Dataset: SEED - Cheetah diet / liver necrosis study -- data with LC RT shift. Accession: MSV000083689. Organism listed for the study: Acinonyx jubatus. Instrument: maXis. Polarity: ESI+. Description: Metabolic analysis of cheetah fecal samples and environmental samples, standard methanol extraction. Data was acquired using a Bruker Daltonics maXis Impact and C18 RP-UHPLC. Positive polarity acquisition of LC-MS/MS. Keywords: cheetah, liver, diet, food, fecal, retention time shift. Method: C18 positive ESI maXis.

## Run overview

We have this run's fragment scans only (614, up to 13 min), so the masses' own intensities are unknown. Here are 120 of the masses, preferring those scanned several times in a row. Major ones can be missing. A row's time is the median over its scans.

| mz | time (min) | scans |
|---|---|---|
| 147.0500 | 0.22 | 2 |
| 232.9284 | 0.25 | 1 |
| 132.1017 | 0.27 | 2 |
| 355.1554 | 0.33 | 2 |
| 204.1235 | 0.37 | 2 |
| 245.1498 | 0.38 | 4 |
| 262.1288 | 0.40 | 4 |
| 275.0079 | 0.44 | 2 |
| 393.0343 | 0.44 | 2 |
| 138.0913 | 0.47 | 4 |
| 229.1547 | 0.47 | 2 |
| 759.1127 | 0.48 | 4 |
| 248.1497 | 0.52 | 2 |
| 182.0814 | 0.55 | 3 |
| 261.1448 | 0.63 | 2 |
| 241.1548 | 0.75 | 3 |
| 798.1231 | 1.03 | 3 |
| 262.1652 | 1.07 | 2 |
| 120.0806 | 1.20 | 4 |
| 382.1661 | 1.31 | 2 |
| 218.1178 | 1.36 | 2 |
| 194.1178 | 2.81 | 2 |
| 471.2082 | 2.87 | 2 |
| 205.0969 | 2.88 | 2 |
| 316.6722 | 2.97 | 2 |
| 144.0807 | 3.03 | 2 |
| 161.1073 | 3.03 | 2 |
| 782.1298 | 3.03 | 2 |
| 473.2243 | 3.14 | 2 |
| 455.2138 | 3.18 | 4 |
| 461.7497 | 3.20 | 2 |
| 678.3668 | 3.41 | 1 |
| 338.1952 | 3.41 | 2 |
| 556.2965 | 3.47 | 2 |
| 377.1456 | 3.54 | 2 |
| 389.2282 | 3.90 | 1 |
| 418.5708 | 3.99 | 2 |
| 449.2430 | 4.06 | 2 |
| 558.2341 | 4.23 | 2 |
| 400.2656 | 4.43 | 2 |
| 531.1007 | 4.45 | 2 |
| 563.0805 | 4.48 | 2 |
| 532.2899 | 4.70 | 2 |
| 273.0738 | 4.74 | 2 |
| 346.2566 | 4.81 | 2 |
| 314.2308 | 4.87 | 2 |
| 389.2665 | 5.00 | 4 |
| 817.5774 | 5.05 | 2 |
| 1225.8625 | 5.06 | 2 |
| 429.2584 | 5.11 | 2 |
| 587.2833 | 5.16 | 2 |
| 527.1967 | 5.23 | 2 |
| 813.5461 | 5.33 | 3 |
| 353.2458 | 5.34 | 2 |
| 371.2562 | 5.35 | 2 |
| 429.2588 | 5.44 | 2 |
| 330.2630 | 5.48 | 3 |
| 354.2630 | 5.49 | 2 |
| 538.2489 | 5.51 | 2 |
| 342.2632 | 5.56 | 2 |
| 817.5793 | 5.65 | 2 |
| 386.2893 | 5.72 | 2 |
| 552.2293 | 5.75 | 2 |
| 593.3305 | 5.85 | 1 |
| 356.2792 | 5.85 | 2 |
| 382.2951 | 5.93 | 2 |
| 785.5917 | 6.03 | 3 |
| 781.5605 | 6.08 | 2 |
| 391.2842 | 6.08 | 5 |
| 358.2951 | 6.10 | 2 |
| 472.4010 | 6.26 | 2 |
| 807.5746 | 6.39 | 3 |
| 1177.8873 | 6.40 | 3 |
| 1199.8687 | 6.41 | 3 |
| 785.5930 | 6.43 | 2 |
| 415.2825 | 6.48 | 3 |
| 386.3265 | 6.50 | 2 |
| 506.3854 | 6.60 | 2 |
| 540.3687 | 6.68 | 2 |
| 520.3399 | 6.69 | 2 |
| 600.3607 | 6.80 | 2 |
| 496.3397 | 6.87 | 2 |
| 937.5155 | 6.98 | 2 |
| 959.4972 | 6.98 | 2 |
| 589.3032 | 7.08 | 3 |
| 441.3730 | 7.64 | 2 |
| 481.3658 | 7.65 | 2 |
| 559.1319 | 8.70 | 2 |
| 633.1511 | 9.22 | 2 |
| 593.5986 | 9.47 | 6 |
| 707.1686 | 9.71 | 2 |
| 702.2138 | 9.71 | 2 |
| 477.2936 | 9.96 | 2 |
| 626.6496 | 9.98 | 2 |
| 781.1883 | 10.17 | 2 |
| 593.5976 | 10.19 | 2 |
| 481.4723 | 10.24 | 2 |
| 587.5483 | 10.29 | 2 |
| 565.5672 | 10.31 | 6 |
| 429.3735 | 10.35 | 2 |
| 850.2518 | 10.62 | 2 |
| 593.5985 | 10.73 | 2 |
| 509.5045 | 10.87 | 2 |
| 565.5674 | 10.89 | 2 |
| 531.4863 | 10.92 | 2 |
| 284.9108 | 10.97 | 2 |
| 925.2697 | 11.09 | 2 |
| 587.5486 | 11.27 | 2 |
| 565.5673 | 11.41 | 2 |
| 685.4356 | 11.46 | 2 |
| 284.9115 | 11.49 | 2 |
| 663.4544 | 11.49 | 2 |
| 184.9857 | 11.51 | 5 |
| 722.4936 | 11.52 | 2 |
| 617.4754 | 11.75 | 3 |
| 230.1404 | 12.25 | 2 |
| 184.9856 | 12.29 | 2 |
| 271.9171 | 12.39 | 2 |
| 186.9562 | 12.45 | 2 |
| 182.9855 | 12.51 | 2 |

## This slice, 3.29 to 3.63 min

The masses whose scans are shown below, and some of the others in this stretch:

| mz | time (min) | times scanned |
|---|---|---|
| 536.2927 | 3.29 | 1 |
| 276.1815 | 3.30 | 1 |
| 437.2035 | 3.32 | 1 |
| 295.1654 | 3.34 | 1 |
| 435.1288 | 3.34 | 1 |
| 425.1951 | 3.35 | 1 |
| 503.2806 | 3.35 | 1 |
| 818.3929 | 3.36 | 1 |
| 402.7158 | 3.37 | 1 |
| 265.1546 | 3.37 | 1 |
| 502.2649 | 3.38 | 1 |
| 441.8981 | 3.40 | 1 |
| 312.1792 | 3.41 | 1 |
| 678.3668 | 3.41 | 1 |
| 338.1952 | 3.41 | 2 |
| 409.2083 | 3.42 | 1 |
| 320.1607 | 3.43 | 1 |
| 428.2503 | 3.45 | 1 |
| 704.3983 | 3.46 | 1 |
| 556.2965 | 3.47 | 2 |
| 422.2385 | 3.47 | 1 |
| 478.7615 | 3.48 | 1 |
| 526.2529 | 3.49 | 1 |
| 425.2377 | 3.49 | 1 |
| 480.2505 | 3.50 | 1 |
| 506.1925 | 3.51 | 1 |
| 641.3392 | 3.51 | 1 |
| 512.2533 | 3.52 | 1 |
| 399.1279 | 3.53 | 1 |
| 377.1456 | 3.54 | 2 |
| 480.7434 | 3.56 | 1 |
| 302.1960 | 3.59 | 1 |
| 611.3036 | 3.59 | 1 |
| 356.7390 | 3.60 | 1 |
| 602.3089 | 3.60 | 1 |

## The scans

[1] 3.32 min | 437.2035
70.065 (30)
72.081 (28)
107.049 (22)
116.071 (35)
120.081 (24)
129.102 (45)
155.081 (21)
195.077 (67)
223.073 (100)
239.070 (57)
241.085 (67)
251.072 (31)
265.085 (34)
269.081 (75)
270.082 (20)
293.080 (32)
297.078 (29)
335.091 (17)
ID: Best ion formula, uncertain: C20H29N4O7+. This scan alone may not settle the call. Confidence 0.70.
Fragment ions: 70.065 C4H8N+; 72.081 C4H10N+; 107.049 C7H7O+; 116.071 C5H10NO2+; 120.081 C8H10N+; 129.102 C6H13N2O+; 155.081 C7H11N2O2+; 195.077 C9H11N2O3+; 239.070 C15H11O3+; 241.085 C15H13O3+; 265.085 C17H13O3+; 293.080 C18H13O4+; 297.078 C17H13O5+

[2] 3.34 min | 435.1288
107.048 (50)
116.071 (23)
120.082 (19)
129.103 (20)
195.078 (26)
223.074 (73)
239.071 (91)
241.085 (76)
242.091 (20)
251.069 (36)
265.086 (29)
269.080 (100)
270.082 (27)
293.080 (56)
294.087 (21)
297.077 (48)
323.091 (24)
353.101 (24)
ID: Ranked ion formulas (unconfirmed): C22H19N4O6+, score 0.13. Small ions: 116.071 C5H10NO2+.

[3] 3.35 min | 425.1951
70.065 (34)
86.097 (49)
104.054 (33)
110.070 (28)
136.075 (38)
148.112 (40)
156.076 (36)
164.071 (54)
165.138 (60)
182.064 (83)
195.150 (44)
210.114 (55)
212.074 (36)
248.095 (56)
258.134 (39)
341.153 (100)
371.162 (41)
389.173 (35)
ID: Precursor loses 2 H2O to 389.173, 3 H2O to 371.162. Small ions: 86.097 C5H12N+, 70.065 C4H8N+.

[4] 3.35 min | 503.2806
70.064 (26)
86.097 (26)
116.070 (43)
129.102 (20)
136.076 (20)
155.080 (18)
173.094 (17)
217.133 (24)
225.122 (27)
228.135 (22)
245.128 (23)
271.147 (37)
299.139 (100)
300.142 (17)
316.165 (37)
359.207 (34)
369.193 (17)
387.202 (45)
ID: Best ion formula, uncertain: C21H39N6O8+. Another ion of the same compound would help confirm this. Confidence 0.64.
Fragment ions: 70.064 C4H8N+; 86.097 C5H12N+; 116.070 C5H10NO2+; 129.102 C6H13N2O+; 136.076 C8H10NO+; 155.080 C7H11N2O2+; 217.133 C13H17N2O+; 225.122 C11H17N2O3+; 245.128 C14H17N2O2+

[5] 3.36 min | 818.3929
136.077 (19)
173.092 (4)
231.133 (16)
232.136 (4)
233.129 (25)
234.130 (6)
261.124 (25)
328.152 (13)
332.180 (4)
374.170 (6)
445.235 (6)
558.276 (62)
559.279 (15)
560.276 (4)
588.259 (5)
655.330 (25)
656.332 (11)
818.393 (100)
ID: Best ion formula, uncertain: C38H56N7O13+. Confidence 0.64.
Fragment ions: 136.077 C8H10NO+; 173.092 C7H13N2O3+; 233.129 C13H17N2O2+; 818.393 C38H56N7O13+ (precursor)

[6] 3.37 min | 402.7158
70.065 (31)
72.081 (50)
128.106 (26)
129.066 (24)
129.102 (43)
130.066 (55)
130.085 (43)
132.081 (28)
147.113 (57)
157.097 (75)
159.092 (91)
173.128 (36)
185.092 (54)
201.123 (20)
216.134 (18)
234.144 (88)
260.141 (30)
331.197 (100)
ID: Small ions: 72.081 C4H10N+, 70.065 C4H8N+.

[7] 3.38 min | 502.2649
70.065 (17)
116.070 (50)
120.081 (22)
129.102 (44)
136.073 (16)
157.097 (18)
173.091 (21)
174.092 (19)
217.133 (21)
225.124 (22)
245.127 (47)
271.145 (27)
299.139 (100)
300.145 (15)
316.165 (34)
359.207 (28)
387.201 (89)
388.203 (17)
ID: Best ion formula, uncertain: C25H36N5O6+. Confidence 0.65.
Fragment ions: 70.065 C4H8N+; 116.070 C5H10NO2+; 120.081 C8H10N+; 129.102 C6H13N2O+; 157.097 C7H13N2O2+; 173.091 C7H13N2O3+; 174.092 C11H12NO+; 217.133 C13H17N2O+; 245.127 C14H17N2O2+; 316.165 C17H22N3O3+; 387.201 C20H27N4O4+

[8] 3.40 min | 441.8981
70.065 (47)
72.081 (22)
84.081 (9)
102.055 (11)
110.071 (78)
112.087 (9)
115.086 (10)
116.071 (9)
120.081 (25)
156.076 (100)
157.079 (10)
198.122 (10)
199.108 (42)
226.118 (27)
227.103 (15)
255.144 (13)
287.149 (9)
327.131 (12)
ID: Small ions: 120.081 C8H10N+, 116.071 C5H10NO2+, 115.086 C5H11N2O+, 102.055 C4H8NO2+, 84.081 C5H10N+, 72.081 C4H10N+, 70.065 C4H8N+.

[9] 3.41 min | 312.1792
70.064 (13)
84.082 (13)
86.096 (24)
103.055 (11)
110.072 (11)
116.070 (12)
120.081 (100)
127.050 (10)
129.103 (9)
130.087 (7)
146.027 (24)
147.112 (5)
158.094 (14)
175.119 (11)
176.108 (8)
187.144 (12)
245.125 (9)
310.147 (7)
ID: Best ion formula, uncertain: C12H22N7O3+. This spectrum alone may not be enough to confirm it. Confidence 0.63.
Fragment ions: 70.064 C4H8N+; 84.082 C5H10N+; 86.096 C5H12N+; 110.072 C5H8N3+; 116.070 C5H10NO2+; 120.081 C8H10N+; 127.050 C5H7N2O2+; 129.103 C6H13N2O+; 130.087 C6H12NO2+; 147.112 C6H15N2O2+; 175.119 C6H15N4O2+; 187.144 C9H19N2O2+

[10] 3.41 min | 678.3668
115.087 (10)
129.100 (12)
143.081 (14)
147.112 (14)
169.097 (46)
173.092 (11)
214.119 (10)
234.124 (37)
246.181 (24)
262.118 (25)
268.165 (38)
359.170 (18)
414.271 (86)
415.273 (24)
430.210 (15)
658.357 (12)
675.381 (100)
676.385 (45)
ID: Precursor loses HF to 658.357. Small ions: 115.087 C5H11N2O+.

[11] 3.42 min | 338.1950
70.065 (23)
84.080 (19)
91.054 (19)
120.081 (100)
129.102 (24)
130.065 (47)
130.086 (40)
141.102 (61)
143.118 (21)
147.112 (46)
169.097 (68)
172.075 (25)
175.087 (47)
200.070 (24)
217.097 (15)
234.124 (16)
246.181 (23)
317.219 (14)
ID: Small ions: 84.080 C5H10N+, 70.065 C4H8N+.

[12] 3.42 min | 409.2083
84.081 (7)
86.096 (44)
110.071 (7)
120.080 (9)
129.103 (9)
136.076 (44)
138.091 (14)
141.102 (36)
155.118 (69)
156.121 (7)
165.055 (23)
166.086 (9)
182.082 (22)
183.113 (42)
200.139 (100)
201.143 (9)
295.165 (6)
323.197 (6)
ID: [M+H]+ of C19H28N4O6; a weak lead is Asn-Leu-Tyr, CC(C)CC(NC(=O)C(N)CC(N)=O)C(=O)NC(Cc1ccc(O)cc1)C(=O)O or something close to it. Confidence 0.52.
Fragment ions: 84.081 C5H10N+; 86.096 C5H12N+; 110.071 C5H8N3+; 120.080 C8H10N+; 129.103 C6H13N2O+; 136.076 C8H10NO+; 138.091 C8H12NO+; 141.102 C7H13N2O+; 155.118 C8H15N2O+; 165.055 C9H9O3+; 166.086 C9H12NO2+; 182.082 C9H12NO3+; 183.113 C9H15N2O2+; 200.139 C9H18N3O2+; 295.165 C15H23N2O4+; 323.197 C17H27N2O4+ loss of C2H2N2O2
Ranked candidates for C19H28N4O6 [M+H]+: 0.42 Asn-Leu-Tyr, CC(C)CC(NC(=O)C(N)CC(N)=O)C(=O)NC(Cc1ccc(O)cc1)C(=O)O; 0.10 Asn-Ile-Tyr, CCC(C)C(NC(=O)C(N)CC(N)=O)C(=O)NC(Cc1ccc(O)cc1)C(=O)O; 0.48 something else

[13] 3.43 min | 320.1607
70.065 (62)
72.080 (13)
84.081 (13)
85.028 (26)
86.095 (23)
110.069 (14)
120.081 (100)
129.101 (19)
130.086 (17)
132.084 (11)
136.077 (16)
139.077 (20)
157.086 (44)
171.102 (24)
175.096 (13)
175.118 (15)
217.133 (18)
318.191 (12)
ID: [M+H]+ of C16H21N3O4; a weak lead is Pro-Phe-Gly, O=C(O)CNC(=O)C(Cc1ccccc1)NC(=O)C1CCCN1 or something close to it. This scan alone may not settle the call. Confidence 0.59.
Fragment ions: 70.065 C4H8N+; 72.080 C4H10N+; 84.081 C5H10N+; 85.028 C4H5O2+; 86.095 C5H12N+; 120.081 C8H10N+; 129.101 C6H13N2O+; 130.086 C6H12NO2+; 136.077 C8H10NO+; 157.086 C8H13O3+; 171.102 C9H15O3+; 175.096 C8H15O4+; 217.133 C13H17N2O+

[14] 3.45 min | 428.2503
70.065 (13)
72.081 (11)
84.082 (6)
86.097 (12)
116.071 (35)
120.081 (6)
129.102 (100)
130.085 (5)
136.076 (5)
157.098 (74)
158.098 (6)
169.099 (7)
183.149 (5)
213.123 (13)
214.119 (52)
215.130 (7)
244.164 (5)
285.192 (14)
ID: [M+H]+ of C19H33N5O6; a weak lead is CC(C)C(NC(=O)CN)C(=O)NCC(=O)NC(C(=O)N1CCCC1C(=O)O)C(C)C or something close to it. Confidence 0.59. Likely class: Polypeptides.
Fragment ions: 70.065 C4H8N+; 72.081 C4H10N+; 84.082 C5H10N+; 86.097 C5H12N+; 116.071 C5H10NO2+; 120.081 C8H10N+; 129.102 C6H13N2O+; 130.085 C6H12NO2+; 136.076 C8H10NO+; 157.098 C7H13N2O2+; 169.099 C8H13N2O2+; 183.149 C10H19N2O+; 213.123 C10H17N2O3+; 214.119 C9H16N3O3+; 244.164 C11H22N3O3+; 285.192 C13H25N4O3+

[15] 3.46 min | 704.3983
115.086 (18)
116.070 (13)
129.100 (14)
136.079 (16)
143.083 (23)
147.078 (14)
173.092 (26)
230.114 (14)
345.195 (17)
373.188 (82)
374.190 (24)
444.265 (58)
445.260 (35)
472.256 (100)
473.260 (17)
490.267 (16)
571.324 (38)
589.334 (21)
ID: Small ions: 116.070 C5H10NO2+, 115.086 C5H11N2O+.

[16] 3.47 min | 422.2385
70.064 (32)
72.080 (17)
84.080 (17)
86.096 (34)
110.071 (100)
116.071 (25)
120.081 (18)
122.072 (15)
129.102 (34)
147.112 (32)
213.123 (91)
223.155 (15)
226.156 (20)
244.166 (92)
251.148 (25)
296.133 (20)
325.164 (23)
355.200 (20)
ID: Small ions: 116.071 C5H10NO2+, 86.096 C5H12N+, 84.080 C5H10N+, 72.080 C4H10N+, 70.064 C4H8N+.

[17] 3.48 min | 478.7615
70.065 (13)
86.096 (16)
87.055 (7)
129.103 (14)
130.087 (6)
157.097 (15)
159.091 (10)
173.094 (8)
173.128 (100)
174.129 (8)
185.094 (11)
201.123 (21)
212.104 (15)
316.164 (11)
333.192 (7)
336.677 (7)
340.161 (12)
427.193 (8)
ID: Small ions: 87.055 C3H7N2O+, 86.096 C5H12N+, 70.065 C4H8N+.

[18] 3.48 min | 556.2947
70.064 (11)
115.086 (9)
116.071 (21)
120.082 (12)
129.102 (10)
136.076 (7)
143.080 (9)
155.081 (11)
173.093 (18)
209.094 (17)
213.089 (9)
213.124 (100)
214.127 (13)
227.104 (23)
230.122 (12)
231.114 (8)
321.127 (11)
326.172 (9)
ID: Ion C25H42N5O9+, likely [M+H]+ of C25H41N5O9; structure open. This scan alone may not settle the call. Confidence 0.92.
Fragment ions: 70.064 C4H8N+; 115.086 C5H11N2O+; 116.071 C5H10NO2+; 129.102 C6H13N2O+; 136.076 C8H10NO+; 143.080 C6H11N2O2+; 155.081 C7H11N2O2+; 173.093 C7H13N2O3+; 213.124 C10H17N2O3+; 230.122 C8H16N5O3+; 321.127 C12H21N2O8+; 326.172 C15H24N3O5+
Ranked candidates for C25H41N5O9 [M+H]+: 0.19 CC(=O)NC(C(=O)NC(C(=O)NC(C(=O)N1CCCC1C(=O)N1CCCC1C(=O)O)C(C)C)C(C)O)C(C)O (in silico); 0.81 something else

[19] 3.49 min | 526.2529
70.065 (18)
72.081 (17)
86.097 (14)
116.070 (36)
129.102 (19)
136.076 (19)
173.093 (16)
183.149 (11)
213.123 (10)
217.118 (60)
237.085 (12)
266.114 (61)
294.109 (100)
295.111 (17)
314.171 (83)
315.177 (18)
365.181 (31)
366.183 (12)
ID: Small ions: 116.070 C5H10NO2+, 86.097 C5H12N+, 72.081 C4H10N+, 70.065 C4H8N+.

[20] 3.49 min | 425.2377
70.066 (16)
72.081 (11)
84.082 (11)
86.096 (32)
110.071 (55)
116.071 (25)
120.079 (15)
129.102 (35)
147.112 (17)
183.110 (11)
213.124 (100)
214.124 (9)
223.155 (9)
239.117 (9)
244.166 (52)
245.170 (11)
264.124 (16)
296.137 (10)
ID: The ion at 213.124 would be the monomer if this is a proton-bound dimer. Small ions: 116.071 C5H10NO2+, 86.096 C5H12N+, 84.082 C5H10N+, 72.081 C4H10N+, 70.066 C4H8N+.

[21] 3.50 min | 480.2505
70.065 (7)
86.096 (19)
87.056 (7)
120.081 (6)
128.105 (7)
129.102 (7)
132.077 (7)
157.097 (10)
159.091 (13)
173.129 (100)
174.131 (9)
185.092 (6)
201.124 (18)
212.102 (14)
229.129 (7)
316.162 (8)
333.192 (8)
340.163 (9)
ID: Small ions: 87.056 C3H7N2O+, 86.096 C5H12N+, 70.065 C4H8N+.

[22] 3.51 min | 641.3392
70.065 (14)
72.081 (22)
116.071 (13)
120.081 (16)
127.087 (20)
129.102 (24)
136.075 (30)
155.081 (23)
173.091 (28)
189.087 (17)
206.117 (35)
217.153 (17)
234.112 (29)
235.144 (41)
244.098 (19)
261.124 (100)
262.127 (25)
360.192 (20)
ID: Small ions: 116.071 C5H10NO2+, 72.081 C4H10N+, 70.065 C4H8N+.

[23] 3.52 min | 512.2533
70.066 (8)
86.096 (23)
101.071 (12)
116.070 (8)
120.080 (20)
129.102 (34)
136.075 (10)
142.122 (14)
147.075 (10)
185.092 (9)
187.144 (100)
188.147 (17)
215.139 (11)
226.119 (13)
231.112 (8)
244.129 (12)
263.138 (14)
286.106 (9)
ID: Small ions: 147.075 C5H11N2O3+, 116.070 C5H10NO2+, 101.071 C4H9N2O+, 86.096 C5H12N+, 70.066 C4H8N+.

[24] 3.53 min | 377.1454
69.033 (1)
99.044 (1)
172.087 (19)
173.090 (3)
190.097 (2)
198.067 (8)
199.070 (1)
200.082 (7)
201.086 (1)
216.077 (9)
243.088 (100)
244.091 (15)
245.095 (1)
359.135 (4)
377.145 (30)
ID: Level 2: Riboflavin | C17H20N4O6 | [M+H]+ | Cc1cc2nc3c(=O)[nH]c(=O)nc-3n(CC(O)C(O)C(O)CO)c2cc1C.
Fragment ions: 69.033 C4H5O+; 99.044 C5H7O2+; 172.087 C10H10N3+; 198.067 C11H8N3O+; 200.082 C11H10N3O+; 359.135 C17H19N4O5+ loss of H2O; 377.145 C17H21N4O6+ (precursor)

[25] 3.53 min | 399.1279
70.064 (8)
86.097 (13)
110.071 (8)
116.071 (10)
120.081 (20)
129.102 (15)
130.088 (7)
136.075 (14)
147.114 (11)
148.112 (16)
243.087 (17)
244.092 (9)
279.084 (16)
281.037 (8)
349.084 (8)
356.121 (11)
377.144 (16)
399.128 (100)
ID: Elutes with scan 24, and the two masses fit one molecule, C17H20N4O6, as [M+H]+ there and [M+Na]+ here. [M+Na]+ of C17H20N4O6; best candidate, uncertain: Riboflavin, Cc1cc2nc3c(=O)[nH]c(=O)nc-3n(CC(O)C(O)C(O)CO)c2cc1C. Confidence 0.59. Likely class: Pteridines and derivatives. Another ion of the same compound would help confirm this.
Fragment ions: 70.064 C4H8N+; 86.097 C5H12N+; 110.071 C5H8N3+; 116.071 C5H10NO2+; 120.081 C8H10N+; 129.102 C6H13N2O+; 136.075 C8H10NO+; 148.112 C10H14N+; 356.121 C16H19N3NaO5+ loss of HNCO; 399.128 C17H20N4NaO6+ (precursor)

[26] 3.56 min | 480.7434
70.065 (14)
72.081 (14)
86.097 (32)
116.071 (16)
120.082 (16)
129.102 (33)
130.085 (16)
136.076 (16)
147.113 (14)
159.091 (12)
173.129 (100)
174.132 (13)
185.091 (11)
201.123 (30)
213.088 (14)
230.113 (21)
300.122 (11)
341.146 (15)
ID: Small ions: 116.071 C5H10NO2+, 86.097 C5H12N+, 72.081 C4H10N+, 70.065 C4H8N+.

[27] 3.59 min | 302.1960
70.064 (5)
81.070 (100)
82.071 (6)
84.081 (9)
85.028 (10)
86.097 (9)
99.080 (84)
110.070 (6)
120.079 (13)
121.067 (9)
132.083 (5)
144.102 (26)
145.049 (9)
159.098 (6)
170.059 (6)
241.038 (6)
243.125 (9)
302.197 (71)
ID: Best ion formula, uncertain: C15H28NO5+. Confidence 0.87.
Fragment ions: 70.064 C4H8N+; 81.070 C6H9+; 84.081 C5H10N+; 85.028 C4H5O2+; 86.097 C5H12N+; 99.080 C6H11O+; 120.079 C8H10N+; 144.102 C7H14NO2+; 145.049 C6H9O4+; 243.125 C12H19O5+ loss of C3H9N; 302.197 C15H28NO5+ (precursor)

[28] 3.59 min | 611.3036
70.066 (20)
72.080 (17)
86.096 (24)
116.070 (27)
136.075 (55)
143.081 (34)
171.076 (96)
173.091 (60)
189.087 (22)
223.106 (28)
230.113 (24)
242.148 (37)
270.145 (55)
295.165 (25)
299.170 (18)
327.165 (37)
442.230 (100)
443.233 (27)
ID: Ion C27H43N6O10+, likely [M+H]+ of C27H42N6O10; structure open. This scan alone may not settle the call. Confidence 0.84.
Fragment ions: 70.066 C4H8N+; 72.080 C4H10N+; 86.096 C5H12N+; 116.070 C5H10NO2+; 136.075 C8H10NO+; 143.081 C6H11N2O2+; 171.076 C7H11N2O3+; 173.091 C7H13N2O3+; 230.113 C9H16N3O4+; 270.145 C12H20N3O4+

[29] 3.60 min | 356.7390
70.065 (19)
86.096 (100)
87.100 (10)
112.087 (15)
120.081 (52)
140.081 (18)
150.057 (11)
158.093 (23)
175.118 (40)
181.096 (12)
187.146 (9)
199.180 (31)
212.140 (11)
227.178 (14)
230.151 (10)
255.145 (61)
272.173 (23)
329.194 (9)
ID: Small ions: 86.096 C5H12N+, 70.065 C4H8N+.

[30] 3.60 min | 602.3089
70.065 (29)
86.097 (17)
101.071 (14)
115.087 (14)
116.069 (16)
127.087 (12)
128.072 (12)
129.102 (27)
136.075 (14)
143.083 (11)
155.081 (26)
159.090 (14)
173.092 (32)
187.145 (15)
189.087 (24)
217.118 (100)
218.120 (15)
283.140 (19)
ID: Small ions: 116.069 C5H10NO2+, 115.087 C5H11N2O+, 101.071 C4H9N2O+, 86.097 C5H12N+, 70.065 C4H8N+.

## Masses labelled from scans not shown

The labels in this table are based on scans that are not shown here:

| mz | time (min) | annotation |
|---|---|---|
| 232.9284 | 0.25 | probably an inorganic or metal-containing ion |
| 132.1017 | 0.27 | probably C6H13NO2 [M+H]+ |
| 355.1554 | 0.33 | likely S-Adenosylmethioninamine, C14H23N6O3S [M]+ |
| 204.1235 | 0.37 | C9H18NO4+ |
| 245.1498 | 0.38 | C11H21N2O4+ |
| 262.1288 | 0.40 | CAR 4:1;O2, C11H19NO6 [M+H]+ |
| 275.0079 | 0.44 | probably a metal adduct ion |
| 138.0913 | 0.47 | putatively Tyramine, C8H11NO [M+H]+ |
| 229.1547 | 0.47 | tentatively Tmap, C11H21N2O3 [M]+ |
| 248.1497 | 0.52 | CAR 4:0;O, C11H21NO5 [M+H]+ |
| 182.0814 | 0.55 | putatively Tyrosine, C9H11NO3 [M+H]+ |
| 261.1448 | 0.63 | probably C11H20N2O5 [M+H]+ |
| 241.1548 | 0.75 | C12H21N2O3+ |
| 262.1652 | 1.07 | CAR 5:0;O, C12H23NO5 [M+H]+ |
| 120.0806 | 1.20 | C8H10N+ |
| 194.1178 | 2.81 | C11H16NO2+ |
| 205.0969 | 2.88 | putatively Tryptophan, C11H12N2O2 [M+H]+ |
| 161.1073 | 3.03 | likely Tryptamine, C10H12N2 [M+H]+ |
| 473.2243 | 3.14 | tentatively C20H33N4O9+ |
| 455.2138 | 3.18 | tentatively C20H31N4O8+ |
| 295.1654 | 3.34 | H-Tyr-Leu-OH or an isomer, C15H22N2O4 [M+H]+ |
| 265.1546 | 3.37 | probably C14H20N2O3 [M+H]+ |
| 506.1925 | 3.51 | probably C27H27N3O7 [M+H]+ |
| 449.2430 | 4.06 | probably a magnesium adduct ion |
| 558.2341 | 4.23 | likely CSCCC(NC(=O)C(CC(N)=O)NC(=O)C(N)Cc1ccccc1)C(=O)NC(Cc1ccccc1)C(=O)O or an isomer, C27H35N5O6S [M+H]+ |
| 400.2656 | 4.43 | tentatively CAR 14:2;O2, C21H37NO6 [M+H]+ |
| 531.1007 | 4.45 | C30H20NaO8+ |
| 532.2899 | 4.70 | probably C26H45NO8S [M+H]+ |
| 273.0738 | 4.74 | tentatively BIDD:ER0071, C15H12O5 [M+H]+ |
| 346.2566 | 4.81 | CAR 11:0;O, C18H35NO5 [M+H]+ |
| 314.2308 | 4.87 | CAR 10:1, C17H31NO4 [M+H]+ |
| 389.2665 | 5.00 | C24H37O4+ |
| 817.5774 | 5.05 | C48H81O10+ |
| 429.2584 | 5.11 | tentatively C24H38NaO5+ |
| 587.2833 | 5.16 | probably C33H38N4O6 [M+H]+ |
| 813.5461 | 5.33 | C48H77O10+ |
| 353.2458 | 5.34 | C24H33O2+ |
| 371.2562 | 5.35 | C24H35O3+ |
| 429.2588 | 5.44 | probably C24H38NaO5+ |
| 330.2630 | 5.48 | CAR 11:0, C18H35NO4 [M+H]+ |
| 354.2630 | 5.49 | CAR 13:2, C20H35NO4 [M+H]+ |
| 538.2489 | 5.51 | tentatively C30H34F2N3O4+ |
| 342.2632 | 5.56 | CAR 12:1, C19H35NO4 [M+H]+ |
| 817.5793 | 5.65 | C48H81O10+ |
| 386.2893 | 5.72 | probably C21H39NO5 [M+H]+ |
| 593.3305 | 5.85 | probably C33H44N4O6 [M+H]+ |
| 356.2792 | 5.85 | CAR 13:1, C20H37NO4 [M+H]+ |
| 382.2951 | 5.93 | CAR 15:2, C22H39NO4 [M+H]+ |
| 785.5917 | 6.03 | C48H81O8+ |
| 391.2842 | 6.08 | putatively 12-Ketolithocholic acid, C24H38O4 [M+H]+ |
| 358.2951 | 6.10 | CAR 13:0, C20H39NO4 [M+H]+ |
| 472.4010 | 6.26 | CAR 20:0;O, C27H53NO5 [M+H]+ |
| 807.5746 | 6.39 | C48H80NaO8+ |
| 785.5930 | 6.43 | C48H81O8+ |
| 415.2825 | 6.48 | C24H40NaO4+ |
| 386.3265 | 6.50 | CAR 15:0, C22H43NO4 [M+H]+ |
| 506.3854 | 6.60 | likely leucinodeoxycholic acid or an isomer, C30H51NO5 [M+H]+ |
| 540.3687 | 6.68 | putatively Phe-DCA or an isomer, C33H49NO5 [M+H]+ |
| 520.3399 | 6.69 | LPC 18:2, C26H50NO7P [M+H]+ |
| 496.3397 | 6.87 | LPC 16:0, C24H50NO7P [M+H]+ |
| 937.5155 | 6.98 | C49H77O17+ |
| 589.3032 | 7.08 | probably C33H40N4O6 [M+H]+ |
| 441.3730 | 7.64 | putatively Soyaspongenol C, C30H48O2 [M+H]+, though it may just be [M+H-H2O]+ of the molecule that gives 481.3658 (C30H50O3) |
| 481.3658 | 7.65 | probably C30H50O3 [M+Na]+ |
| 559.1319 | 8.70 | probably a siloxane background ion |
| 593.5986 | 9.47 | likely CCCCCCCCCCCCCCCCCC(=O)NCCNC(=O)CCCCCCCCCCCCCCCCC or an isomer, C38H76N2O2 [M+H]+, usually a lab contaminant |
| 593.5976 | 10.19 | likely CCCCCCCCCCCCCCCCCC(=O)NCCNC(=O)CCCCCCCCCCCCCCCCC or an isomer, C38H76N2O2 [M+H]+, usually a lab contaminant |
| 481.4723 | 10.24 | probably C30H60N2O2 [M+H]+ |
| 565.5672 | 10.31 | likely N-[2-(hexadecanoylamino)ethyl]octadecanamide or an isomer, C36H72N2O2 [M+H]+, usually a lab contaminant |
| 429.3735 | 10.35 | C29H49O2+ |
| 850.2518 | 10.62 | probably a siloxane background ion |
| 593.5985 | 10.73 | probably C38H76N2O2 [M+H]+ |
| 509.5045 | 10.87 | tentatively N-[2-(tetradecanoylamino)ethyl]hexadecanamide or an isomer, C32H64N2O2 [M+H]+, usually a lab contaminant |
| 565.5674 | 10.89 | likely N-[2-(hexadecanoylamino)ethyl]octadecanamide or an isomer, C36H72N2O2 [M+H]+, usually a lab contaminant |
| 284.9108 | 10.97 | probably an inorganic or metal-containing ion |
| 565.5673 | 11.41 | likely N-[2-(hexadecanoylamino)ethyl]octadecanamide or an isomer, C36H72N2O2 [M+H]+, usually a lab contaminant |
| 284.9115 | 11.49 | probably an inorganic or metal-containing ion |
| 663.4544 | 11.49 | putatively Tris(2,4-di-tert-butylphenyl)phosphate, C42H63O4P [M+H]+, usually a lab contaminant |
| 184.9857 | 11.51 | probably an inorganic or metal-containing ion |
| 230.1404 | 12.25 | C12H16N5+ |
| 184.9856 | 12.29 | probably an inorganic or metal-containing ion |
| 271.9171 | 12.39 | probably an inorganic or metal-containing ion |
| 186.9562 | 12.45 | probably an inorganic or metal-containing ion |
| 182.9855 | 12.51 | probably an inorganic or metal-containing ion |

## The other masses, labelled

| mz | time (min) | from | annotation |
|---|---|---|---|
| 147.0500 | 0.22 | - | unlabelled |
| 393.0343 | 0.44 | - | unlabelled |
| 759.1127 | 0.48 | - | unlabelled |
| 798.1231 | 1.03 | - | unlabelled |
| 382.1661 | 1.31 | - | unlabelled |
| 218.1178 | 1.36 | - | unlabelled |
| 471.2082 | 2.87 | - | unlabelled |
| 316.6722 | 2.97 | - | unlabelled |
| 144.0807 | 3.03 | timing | probably [M+H-NH3]+ of the molecule that gives 161.1073 (likely Tryptamine) |
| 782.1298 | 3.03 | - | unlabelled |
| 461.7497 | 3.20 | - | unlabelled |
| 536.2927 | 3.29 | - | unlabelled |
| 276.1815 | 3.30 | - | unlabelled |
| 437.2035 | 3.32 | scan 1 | tentatively C20H29N4O7+ |
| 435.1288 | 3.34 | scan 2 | unlabelled |
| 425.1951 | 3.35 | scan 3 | unlabelled |
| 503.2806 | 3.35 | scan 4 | tentatively C21H39N6O8+ |
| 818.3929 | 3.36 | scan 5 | tentatively C38H56N7O13+ |
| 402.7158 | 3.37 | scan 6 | unlabelled |
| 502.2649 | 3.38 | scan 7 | tentatively C25H36N5O6+ |
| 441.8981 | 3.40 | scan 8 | unlabelled |
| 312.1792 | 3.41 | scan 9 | tentatively C12H22N7O3+ |
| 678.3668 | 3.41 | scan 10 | unlabelled |
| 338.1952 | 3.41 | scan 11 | unlabelled |
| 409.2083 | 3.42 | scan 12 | tentatively Asn-Leu-Tyr or an isomer, C19H28N4O6 [M+H]+ |
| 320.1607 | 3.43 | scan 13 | tentatively Pro-Phe-Gly or an isomer, C16H21N3O4 [M+H]+ |
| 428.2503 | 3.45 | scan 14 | tentatively CC(C)C(NC(=O)CN)C(=O)NCC(=O)NC(C(=O)N1CCCC1C(=O)O)C(C)C or an isomer, C19H33N5O6 [M+H]+ |
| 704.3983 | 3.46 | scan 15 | unlabelled |
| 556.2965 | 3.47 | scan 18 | probably C25H41N5O9 [M+H]+ |
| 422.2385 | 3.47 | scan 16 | unlabelled |
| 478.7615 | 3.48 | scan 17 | unlabelled |
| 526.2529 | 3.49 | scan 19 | unlabelled |
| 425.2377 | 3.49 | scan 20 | unlabelled |
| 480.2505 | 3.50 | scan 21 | unlabelled |
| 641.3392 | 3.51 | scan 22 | unlabelled |
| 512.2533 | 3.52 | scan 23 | unlabelled |
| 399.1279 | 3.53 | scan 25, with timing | probably [M+Na]+ of the molecule that gives 377.1456 (putatively Riboflavin) |
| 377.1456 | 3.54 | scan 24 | putatively Riboflavin, C17H20N4O6 [M+H]+ |
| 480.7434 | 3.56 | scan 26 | unlabelled |
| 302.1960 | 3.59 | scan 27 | tentatively C15H28NO5+ |
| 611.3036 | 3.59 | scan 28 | probably C27H42N6O10 [M+H]+ |
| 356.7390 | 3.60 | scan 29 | unlabelled |
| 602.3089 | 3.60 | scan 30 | unlabelled |
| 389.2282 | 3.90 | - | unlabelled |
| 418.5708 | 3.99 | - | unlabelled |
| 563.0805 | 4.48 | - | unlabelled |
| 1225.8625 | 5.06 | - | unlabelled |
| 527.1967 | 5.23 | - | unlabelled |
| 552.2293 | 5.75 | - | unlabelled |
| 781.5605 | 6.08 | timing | probably [2M+H]+ of the molecule that gives 391.2842 (putatively 12-Ketolithocholic acid) |
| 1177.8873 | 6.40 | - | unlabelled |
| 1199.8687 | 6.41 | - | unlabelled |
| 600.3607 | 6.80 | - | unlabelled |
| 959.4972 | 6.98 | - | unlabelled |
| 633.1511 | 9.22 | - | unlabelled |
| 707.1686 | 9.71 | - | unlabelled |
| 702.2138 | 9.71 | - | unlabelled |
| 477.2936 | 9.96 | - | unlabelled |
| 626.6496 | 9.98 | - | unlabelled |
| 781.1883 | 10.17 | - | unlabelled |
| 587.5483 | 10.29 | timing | probably [M+Na]+ of the molecule that gives 565.5672 (likely N-[2-(hexadecanoylamino)ethyl]octadecanamide or an isomer), usually a lab contaminant |
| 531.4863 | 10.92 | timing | probably [M+Na]+ of the molecule that gives 509.5045 (C32H64N2O2), usually a lab contaminant |
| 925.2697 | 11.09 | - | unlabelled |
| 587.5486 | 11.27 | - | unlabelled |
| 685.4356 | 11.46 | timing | probably [M+Na]+ of the molecule that gives 663.4544 (putatively Tris(2,4-di-tert-butylphenyl)phosphate), usually a lab contaminant |
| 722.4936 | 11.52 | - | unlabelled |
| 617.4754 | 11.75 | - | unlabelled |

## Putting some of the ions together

- At 3.03 min, 2 masses probably come from one molecule, likely Tryptamine (C10H12N2): 161.1073 [M+H]+ and 144.0807 [M+H-NH3]+.
- At 3.54 min, 2 masses probably come from one molecule, putatively Riboflavin (C17H20N4O6): 377.1456 [M+H]+ and 399.1279 [M+Na]+.
- At 6.08 min, 2 masses probably come from one molecule, putatively 12-Ketolithocholic acid (C24H38O4): 391.2842 [M+H]+ and 781.5605 [2M+H]+.
- At 10.31 min, 2 masses probably come from one molecule, likely N-[2-(hexadecanoylamino)ethyl]octadecanamide or an isomer (C36H72N2O2), usually a lab contaminant: 565.5672 [M+H]+ and 587.5483 [M+Na]+.
- At 10.87 min, 2 masses probably come from one molecule, tentatively N-[2-(tetradecanoylamino)ethyl]hexadecanamide or an isomer (C32H64N2O2), usually a lab contaminant: 509.5045 [M+H]+ and 531.4863 [M+Na]+.
- At 11.49 min, 2 masses probably come from one molecule, putatively Tris(2,4-di-tert-butylphenyl)phosphate (C42H63O4P), usually a lab contaminant: 663.4544 [M+H]+ and 685.4356 [M+Na]+.